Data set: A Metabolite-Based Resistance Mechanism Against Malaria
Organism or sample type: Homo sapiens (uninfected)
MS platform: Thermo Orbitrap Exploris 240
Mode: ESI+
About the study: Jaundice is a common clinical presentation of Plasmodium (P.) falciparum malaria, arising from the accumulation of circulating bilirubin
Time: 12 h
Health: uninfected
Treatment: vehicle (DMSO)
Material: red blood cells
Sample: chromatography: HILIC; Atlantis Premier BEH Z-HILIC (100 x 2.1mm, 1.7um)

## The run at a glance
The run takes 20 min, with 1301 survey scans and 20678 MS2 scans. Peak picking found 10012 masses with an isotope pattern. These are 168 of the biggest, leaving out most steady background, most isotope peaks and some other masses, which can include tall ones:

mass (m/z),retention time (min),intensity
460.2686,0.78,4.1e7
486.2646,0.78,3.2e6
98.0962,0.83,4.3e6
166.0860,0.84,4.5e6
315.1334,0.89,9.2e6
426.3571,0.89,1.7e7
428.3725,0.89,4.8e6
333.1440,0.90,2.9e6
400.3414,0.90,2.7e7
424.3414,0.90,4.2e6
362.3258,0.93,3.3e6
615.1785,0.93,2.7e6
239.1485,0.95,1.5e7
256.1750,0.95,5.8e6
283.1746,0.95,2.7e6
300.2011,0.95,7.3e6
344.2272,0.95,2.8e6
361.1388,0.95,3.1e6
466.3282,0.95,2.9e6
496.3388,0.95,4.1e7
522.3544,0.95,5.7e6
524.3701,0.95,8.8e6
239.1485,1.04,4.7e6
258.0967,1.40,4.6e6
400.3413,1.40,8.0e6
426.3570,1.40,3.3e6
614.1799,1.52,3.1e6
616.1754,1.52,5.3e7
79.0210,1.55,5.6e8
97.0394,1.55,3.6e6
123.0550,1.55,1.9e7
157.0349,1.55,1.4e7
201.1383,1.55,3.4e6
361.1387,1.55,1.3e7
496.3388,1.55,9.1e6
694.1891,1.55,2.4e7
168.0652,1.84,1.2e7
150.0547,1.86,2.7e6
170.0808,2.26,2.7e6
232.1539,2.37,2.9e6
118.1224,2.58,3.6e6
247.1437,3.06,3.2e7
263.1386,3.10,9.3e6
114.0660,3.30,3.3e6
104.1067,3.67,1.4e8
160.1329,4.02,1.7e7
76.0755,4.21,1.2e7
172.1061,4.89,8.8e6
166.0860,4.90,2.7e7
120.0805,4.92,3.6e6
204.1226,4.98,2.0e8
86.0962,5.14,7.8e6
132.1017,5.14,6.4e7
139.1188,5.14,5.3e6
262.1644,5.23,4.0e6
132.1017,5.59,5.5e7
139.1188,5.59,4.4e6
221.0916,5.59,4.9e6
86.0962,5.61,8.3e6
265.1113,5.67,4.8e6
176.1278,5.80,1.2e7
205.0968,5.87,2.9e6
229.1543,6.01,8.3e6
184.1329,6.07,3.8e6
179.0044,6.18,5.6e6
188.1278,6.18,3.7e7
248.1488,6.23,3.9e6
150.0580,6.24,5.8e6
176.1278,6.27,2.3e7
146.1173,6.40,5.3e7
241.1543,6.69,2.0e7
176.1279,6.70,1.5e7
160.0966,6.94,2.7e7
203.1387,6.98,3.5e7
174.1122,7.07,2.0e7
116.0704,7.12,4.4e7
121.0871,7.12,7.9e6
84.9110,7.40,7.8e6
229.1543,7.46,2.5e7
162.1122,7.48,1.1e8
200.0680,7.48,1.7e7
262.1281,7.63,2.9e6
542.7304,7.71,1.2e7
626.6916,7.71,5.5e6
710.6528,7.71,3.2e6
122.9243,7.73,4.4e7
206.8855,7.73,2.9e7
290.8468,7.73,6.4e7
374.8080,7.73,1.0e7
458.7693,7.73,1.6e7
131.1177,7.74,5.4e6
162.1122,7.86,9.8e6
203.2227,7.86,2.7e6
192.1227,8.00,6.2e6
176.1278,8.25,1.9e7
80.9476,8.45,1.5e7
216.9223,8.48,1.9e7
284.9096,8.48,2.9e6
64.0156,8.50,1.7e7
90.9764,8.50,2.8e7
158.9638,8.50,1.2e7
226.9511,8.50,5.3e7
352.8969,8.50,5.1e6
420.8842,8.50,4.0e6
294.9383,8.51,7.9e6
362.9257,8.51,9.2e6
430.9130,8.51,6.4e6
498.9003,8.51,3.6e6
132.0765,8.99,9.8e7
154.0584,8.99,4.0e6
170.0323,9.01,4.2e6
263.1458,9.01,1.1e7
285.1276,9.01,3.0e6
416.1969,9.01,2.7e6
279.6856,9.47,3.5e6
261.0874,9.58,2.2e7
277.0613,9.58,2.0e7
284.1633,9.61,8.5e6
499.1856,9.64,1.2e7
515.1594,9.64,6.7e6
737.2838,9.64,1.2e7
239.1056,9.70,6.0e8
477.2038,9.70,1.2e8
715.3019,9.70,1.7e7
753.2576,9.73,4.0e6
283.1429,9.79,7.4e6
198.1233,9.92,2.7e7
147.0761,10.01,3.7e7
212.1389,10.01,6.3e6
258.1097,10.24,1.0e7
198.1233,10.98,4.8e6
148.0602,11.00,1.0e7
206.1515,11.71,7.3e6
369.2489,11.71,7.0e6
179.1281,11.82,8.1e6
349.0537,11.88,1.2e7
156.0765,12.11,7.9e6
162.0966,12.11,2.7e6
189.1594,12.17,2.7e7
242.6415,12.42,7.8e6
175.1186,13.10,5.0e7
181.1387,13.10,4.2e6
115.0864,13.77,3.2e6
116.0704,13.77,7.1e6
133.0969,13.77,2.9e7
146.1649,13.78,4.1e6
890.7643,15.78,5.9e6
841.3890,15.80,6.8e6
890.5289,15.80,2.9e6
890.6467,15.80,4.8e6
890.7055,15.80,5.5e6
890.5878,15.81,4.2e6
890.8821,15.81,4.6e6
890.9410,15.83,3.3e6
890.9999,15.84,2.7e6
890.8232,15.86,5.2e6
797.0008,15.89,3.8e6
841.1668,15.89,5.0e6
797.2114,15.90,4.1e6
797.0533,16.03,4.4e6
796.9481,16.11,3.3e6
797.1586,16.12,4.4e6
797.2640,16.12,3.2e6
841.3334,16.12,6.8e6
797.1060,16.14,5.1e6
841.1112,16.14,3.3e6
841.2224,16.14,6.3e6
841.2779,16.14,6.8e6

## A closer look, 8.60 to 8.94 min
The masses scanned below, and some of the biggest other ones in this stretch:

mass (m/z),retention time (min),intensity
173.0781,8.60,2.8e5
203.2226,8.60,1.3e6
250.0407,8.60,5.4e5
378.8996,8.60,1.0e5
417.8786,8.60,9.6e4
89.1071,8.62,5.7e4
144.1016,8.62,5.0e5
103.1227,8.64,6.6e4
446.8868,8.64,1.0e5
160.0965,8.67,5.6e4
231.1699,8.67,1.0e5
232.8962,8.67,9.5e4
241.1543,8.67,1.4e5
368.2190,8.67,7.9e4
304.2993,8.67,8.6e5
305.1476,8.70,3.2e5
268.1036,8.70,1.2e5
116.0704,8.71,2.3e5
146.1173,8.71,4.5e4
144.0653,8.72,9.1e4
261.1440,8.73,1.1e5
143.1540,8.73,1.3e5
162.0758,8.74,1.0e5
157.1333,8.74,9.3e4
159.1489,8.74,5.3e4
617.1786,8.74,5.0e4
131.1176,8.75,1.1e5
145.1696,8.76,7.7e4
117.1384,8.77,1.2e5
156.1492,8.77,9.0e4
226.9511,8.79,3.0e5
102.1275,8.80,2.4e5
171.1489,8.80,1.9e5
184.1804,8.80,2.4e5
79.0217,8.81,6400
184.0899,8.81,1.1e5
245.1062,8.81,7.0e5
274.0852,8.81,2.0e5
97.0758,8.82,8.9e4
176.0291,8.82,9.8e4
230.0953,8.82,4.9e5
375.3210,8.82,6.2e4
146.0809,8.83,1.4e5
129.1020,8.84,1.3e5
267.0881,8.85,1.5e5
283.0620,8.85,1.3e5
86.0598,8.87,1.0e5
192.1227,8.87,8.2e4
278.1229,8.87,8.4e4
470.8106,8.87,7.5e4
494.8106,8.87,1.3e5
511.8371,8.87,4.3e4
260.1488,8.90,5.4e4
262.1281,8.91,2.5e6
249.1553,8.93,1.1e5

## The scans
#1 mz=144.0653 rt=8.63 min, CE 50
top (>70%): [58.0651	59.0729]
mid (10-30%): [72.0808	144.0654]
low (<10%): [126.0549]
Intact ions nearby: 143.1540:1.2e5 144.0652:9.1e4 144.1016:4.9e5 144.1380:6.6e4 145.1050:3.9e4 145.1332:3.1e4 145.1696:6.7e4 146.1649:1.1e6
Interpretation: Ion formula C6H10NO3+; adduct and structure open. (p = 0.94).
Fragment ions:
  m/z 58.0651 C3H8N+ loss of C3H2O3
  m/z 72.0808 C4H10N+ loss of C2O3
  m/z 126.0549 C6H8NO2+ loss of H2O
  m/z 144.0654 precursor

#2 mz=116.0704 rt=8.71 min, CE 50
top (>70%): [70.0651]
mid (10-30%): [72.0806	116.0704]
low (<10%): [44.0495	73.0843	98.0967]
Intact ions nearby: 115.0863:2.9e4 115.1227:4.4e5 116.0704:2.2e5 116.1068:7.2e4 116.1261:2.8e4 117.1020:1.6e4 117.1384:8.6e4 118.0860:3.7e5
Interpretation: [M+H]+ of C5H9NO2: Proline, O=C(O)C1CCCN1. (p = 0.95). Likely class: Carboxylic acids and derivatives.
Fragment ions:
  m/z 44.0495 C2H6N+ loss of C3H4O2
  m/z 70.0651 C4H8N+ pyrrolinium (proline/pyrrolidine immonium)
  m/z 72.0806 C4H10N+ loss of CO2
  m/z 116.0704 precursor
Structure candidates for C5H9NO2 [M+H]+, most likely first:
  Proline, O=C(O)C1CCCN1, p=0.95
  other, p=0.05

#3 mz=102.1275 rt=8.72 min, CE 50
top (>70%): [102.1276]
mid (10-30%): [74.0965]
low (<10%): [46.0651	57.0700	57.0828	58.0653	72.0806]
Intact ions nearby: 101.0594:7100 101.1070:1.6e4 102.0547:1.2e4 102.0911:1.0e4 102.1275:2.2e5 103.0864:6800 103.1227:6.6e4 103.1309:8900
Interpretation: Ion formula C6H16N+; adduct and structure open. (p = 1.00). Likely class: Organonitrogen compounds.
Fragment ions:
  m/z 46.0651 C2H8N+ loss of C4H8
  m/z 57.0700 C4H9+ loss of C2H7N
  m/z 58.0653 C3H8N+ loss of C3H8
  m/z 72.0806 C4H10N+ loss of C2H6
  m/z 74.0965 C4H12N+ loss of C2H4
  m/z 102.1276 precursor

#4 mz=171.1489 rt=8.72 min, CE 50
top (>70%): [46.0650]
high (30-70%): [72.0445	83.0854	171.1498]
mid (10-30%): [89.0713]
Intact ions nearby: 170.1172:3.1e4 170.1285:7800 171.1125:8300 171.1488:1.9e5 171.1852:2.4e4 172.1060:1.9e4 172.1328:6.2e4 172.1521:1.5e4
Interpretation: [M+H]+ of C9H18N2O: 3-Cyclohexyl-1,1-dimethylurea, CN(C)C(=O)NC1CCCCC1. (p = 0.91).
Fragment ions:
  m/z 46.0650 C2H8N+
  m/z 72.0445 C3H6NO+ loss of C6H13N
  m/z 83.0854 C6H11+ loss of C3H8N2O
  m/z 89.0713 C3H9N2O+ loss of C6H10
  m/z 171.1498 precursor
Structure candidates for C9H18N2O [M+H]+, most likely first:
  3-Cyclohexyl-1,1-dimethylurea, CN(C)C(=O)NC1CCCCC1, p=0.91
  other, p=0.09

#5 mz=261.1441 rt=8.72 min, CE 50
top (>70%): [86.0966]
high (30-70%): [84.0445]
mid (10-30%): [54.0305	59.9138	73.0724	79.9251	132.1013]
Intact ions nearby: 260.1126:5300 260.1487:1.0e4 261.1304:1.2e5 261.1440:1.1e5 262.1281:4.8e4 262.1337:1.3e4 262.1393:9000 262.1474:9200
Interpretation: C11H21N2O5+; most likely C11H20N2O5 as [M+H]+. No structure assigned. (p = 0.95).
Fragment ions:
  m/z 84.0445 C4H6NO+
  m/z 86.0966 C5H12N+
  m/z 132.1013 C6H14NO2+
Structure candidates for C11H20N2O5 [M+H]+, most likely first:
  gamma-Glutamylleucine, CC(C)CC(NC(=O)CCC(N)C(=O)O)C(=O)O, p=0.19
  gamma-Glu-Ile, CCC(C)C(NC(=O)CCC(N)C(=O)O)C(=O)O, p=0.11
  Glu-Leu, CC(C)CC(NC(=O)C(N)CCC(=O)O)C(=O)O, p=0.09
  other, p=0.61

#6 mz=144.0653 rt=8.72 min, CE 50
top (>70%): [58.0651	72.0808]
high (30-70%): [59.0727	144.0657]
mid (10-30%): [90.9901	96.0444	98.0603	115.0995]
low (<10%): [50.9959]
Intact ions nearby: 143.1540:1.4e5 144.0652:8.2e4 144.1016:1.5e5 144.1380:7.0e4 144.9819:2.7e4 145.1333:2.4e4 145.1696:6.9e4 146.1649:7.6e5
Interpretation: Ion formula C6H10NO3+; adduct and structure open. (p = 0.94).
Fragment ions:
  m/z 58.0651 C3H8N+ loss of C3H2O3
  m/z 72.0808 C4H10N+ loss of C2O3
  m/z 96.0444 C5H6NO+ loss of CH4O2
  m/z 98.0603 C5H8NO+ loss of CH2O2
  m/z 144.0657 precursor

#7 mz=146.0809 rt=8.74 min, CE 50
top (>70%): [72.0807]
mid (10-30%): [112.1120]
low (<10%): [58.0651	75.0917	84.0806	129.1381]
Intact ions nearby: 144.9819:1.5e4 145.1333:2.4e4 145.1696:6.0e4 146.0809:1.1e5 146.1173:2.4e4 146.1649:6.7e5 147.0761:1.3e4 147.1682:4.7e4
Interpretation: C6H12NO3+; most likely C6H11NO3 as [M+H]+. No structure assigned. (p = 0.97). Likely class: Carboxylic acids and derivatives.
Fragment ions:
  m/z 58.0651 C3H8N+ loss of C3H4O3
  m/z 72.0807 C4H10N+ loss of C2H2O3
  m/z 84.0806 C5H10N+ loss of CH2O3

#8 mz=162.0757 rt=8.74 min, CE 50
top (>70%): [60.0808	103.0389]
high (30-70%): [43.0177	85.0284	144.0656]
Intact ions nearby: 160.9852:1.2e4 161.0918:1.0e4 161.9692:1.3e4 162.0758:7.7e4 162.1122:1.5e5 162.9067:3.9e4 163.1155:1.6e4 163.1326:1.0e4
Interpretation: Ion formula C6H12NO4+; adduct and structure open. (p = 0.99).
Fragment ions:
  m/z 43.0177 C2H3O+
  m/z 60.0808 C3H10N+
  m/z 85.0284 C4H5O2+ loss of C2H7NO2
  m/z 103.0389 C4H7O3+ loss of C2H5NO
  m/z 144.0656 C6H10NO3+ loss of H2O
Structure candidates, most likely first:
  [(E)-2-acetyloxyethenyl] acetate, CC(=O)OC=COC(C)=O as [M+NH4]+, p=0.05
  3-aminoadipic acid, NC(CCC(=O)O)CC(=O)O as [M+H]+, p=0.05
  other, p=0.90

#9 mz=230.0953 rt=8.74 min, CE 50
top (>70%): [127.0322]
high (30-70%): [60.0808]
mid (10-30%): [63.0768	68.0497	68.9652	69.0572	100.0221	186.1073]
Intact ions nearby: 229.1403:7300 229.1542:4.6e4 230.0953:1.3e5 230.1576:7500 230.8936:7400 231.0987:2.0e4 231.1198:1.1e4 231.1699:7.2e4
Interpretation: C9H15N3O2S, seen as [M+H]+. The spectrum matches Ergothioneine, C[N+](C)(C)C(Cc1c[nH]c(=S)[nH]1)C(=O)[O-] (MSI level 2).
Fragment ions:
  m/z 60.0808 C3H10N+ protonated trimethylamine
  m/z 68.0497 C4H6N+
  m/z 100.0221 C4H6NS+
  m/z 127.0322 C5H7N2S+

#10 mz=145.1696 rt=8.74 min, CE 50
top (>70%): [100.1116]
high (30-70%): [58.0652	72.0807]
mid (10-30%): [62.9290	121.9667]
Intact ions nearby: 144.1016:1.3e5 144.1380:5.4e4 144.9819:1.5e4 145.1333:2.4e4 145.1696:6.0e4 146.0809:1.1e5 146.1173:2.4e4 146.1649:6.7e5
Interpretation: C8H21N2+; most likely C8H20N2 as [M+H]+. No structure assigned. (p = 0.99).
Fragment ions:
  m/z 58.0652 C3H8N+ loss of C5H13N
  m/z 72.0807 C4H10N+ loss of C4H11N
  m/z 100.1116 C6H14N+ loss of C2H7N
Structure candidates for C8H20N2 [M+H]+, most likely first:
  1-N,1-N,3-N,3-N-tetramethylbutane-1,3-diamine, CC(CCN(C)C)N(C)C, p=0.12
  1-N,3-N-diethylbutane-1,3-diamine, CCNCCC(C)NCC, p=0.03
  other, p=0.85

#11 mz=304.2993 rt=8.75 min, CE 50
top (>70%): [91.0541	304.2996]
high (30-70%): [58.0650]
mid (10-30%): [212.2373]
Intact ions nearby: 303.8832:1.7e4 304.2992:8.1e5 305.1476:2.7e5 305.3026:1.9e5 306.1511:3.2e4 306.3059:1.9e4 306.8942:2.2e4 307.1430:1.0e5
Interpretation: Benzododecinium, CCCCCCCCCCCC[N+](C)(C)Cc1ccccc1 or a close isomer (C21H38N, [M]+). (p = 0.97).
Fragment ions:
  m/z 58.0650 C3H8N+
  m/z 91.0541 C7H7+
  m/z 212.2373 C14H30N+ loss of C7H8
  m/z 304.2996 precursor

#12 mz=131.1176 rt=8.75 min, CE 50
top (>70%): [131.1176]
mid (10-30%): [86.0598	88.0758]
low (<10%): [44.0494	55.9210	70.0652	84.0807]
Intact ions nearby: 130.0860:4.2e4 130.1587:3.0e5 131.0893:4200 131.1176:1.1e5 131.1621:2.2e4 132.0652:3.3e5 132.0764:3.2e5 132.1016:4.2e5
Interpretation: Ion formula C6H15N2O+; adduct and structure open. (p = 0.99).
Fragment ions:
  m/z 44.0494 C2H6N+ loss of C4H9NO
  m/z 70.0652 C4H8N+ loss of C2H7NO
  m/z 84.0807 C5H10N+ loss of CH5NO
  m/z 86.0598 C4H8NO+ loss of C2H7N
  m/z 88.0758 C4H10NO+ loss of C2H5N
  m/z 131.1176 precursor

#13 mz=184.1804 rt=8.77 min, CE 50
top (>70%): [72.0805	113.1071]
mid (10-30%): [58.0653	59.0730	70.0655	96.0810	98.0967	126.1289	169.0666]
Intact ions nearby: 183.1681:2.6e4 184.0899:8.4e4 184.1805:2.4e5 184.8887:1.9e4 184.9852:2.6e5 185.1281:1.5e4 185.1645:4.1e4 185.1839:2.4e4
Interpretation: Ion formula C10H22N3+; adduct and structure open. (p = 0.99).
Fragment ions:
  m/z 58.0653 C3H8N+
  m/z 70.0655 C4H8N+
  m/z 72.0805 C4H10N+
  m/z 96.0810 C6H10N+ loss of C4H12N2
  m/z 98.0967 C6H12N+ loss of C4H10N2
  m/z 113.1071 C6H13N2+ loss of C4H9N

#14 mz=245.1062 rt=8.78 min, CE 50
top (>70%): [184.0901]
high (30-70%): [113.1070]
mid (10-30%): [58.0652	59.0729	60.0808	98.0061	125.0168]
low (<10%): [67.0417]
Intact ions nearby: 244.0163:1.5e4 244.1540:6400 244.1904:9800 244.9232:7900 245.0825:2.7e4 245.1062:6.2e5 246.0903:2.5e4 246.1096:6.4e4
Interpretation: Ion formula C9H17N4O2S+; adduct and structure open. (p = 0.95).
Fragment ions:
  m/z 58.0652 C3H8N+
  m/z 60.0808 C3H10N+
  m/z 98.0061 C4H4NS+
  m/z 113.1070 C6H13N2+
  m/z 125.0168 C5H5N2S+
  m/z 184.0901 C8H14N3S+ loss of CH3NO2

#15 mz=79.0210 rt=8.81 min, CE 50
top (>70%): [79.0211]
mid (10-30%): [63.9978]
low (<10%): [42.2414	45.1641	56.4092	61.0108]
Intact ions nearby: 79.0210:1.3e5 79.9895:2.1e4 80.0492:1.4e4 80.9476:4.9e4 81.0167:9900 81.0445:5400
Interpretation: [M+H]+ of C2H6OS: Dimethyl sulfoxide, C[S+](C)[O-]. (p = 0.90).
Fragment ions:
  m/z 61.0108 C2H5S+ loss of H2O
  m/z 79.0211 precursor
Structure candidates for C2H6OS [M+H]+, most likely first:
  Dimethyl sulfoxide, C[S+](C)[O-], p=0.90
  other, p=0.10

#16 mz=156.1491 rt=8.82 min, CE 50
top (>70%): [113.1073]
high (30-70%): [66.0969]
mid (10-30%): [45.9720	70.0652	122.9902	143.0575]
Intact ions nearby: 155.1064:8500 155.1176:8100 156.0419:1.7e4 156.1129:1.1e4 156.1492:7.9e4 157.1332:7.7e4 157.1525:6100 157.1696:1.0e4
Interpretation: C8H18N3+; most likely C8H17N3 as [M+H]+. No structure assigned. (p = 0.86).
Fragment ions:
  m/z 70.0652 C4H8N+ loss of C4H10N2
  m/z 113.1073 C6H13N2+ loss of C2H5N
Structure candidates for C8H17N3 [M+H]+, most likely first:
  1-[2-(aziridin-1-yl)ethyl]piperazine, C1CN(CCN2CC2)CCN1, p=0.20
  other, p=0.80

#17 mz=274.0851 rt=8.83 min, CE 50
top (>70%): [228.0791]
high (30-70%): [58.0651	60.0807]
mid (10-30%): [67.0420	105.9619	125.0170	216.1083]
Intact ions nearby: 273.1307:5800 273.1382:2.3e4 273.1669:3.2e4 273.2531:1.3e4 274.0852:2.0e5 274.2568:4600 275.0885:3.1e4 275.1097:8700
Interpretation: Ion formula probably C10H16N3O4S+. (p = 0.74).
Fragment ions:
  m/z 58.0651 C3H8N+
  m/z 60.0807 C3H10N+
  m/z 125.0170 C5H5N2S+
  m/z 228.0791 C9H14N3O2S+ loss of CH2O2

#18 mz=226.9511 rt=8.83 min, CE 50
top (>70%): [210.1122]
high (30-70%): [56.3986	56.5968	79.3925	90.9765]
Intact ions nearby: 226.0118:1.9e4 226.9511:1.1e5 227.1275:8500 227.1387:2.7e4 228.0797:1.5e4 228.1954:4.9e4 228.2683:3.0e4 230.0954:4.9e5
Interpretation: Likely salt cluster ion. A better scan would help confirm this. (p = 0.78)

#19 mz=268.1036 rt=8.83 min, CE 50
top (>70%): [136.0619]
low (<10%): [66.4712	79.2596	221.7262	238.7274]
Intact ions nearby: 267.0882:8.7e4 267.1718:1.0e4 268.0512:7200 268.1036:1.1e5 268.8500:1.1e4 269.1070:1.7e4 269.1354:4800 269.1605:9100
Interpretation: C10H14N5O4+; most likely C10H13N5O4 as [M+H]+. No structure assigned. A better scan would help confirm this. (p = 0.70).
Fragment ions:
  m/z 136.0619 C5H6N5+
Structure candidates for C10H13N5O4 [M+H]+, most likely first:
  Adenosine, Nc1ncnc2c1ncn2C1OC(CO)C(O)C1O, p=0.39
  2-(hydroxymethyl)-5-(2-imino-1H-purin-9-yl)oxolane-3,4-diol, N=c1nc2c(c[nH]1)ncn2C1OC(CO)C(O)C1O, p=0.05
  Nc1nncc2c1ncn2C1OC(CO)C(O)C1O, p=0.03
  other, p=0.53

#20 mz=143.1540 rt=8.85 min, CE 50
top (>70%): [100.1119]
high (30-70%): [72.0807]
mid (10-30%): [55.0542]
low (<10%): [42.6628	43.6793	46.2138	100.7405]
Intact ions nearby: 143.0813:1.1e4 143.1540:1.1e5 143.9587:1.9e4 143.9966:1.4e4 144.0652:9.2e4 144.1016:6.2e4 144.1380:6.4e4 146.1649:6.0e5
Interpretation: Ion formula C8H19N2+; adduct and structure open. (p = 1.00).
Fragment ions:
  m/z 55.0542 C4H7+ loss of C4H12N2
  m/z 72.0807 C4H10N+ loss of C4H9N
  m/z 100.1119 C6H14N+ loss of C2H5N

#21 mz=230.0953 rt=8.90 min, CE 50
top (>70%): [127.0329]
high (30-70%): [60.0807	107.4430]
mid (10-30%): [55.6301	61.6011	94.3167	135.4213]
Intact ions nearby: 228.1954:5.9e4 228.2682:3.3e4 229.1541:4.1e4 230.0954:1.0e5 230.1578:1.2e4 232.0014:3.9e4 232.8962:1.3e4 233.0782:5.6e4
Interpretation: Ion formula C9H16N3O2S+; adduct and structure open. (p = 0.99).
Fragment ions:
  m/z 60.0807 C3H10N+
  m/z 127.0329 C5H7N2S+

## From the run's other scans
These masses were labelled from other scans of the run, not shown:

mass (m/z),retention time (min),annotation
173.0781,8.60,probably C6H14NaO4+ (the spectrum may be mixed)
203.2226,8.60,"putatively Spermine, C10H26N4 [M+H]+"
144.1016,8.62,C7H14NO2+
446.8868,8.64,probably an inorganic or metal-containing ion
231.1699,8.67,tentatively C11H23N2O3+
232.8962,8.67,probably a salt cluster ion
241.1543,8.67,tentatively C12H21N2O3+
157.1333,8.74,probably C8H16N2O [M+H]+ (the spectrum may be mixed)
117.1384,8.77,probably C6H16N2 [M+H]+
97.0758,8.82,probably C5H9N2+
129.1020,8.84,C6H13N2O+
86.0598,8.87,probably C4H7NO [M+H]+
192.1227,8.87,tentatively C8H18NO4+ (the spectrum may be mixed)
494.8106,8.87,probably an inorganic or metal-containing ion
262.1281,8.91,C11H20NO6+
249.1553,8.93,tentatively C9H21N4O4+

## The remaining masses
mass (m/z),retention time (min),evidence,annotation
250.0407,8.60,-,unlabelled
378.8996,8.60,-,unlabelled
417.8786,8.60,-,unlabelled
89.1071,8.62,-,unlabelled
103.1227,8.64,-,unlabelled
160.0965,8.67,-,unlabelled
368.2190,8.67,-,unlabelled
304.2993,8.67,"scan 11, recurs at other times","Benzododecinium or an isomer, C21H38N [M]+, usually a lab contaminant (perhaps background, or a peak's tail)"
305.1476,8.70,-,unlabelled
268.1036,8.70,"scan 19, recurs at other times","probably C10H13N5O4 [M+H]+ (perhaps background, or a peak's tail)"
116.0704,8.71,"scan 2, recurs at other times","Proline, C5H9NO2 [M+H]+ (perhaps background, or a peak's tail)"
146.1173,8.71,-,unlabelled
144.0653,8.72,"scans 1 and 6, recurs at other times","C6H10NO3+ (perhaps background, or a peak's tail)"
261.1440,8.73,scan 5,probably C11H20N2O5 [M+H]+
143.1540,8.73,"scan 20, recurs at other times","C8H19N2+ (perhaps background, or a peak's tail)"
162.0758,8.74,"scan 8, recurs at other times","C6H12NO4+ (perhaps background, or a peak's tail)"
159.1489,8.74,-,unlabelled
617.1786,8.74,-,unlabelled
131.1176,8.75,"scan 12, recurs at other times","C6H15N2O+ (perhaps background, or a peak's tail)"
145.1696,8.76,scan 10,probably C8H20N2 [M+H]+
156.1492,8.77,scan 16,probably C8H17N3 [M+H]+
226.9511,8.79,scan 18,probably a salt cluster ion
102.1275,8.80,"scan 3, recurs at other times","C6H16N+ (perhaps background, or a peak's tail)"
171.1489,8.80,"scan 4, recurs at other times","3-Cyclohexyl-1,1-dimethylurea, C9H18N2O [M+H]+ (perhaps background, or a peak's tail)"
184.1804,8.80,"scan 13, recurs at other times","C10H22N3+ (perhaps background, or a peak's tail)"
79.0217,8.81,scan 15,"Dimethyl sulfoxide, C2H6OS [M+H]+, usually a lab contaminant"
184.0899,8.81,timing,probably an in-source fragment of the molecule that gives 245.1062 (C9H16N4O2S)
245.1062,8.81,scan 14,"C9H17N4O2S+, which with 267.0881, 283.0620 and 184.0899 fits [M+H]+ of C9H16N4O2S"
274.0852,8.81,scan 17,tentatively C10H16N3O4S+
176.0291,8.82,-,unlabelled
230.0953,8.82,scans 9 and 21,"putatively Ergothioneine, C9H15N3O2S [M+H]+"
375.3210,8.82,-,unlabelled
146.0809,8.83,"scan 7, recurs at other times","probably C6H11NO3 [M+H]+ (perhaps background, or a peak's tail)"
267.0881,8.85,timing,probably [M+Na]+ of the molecule that gives 245.1062 (C9H16N4O2S)
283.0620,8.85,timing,probably [M+K]+ of the molecule that gives 245.1062 (C9H16N4O2S)
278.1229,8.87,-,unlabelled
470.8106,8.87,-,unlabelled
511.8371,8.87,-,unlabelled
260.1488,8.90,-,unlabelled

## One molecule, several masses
- At 8.81 min, 4 masses probably come from one molecule, C9H16N4O2S: 245.1062 [M+H]+, 267.0881 [M+Na]+, 283.0620 [M+K]+ and 184.0899 fragment.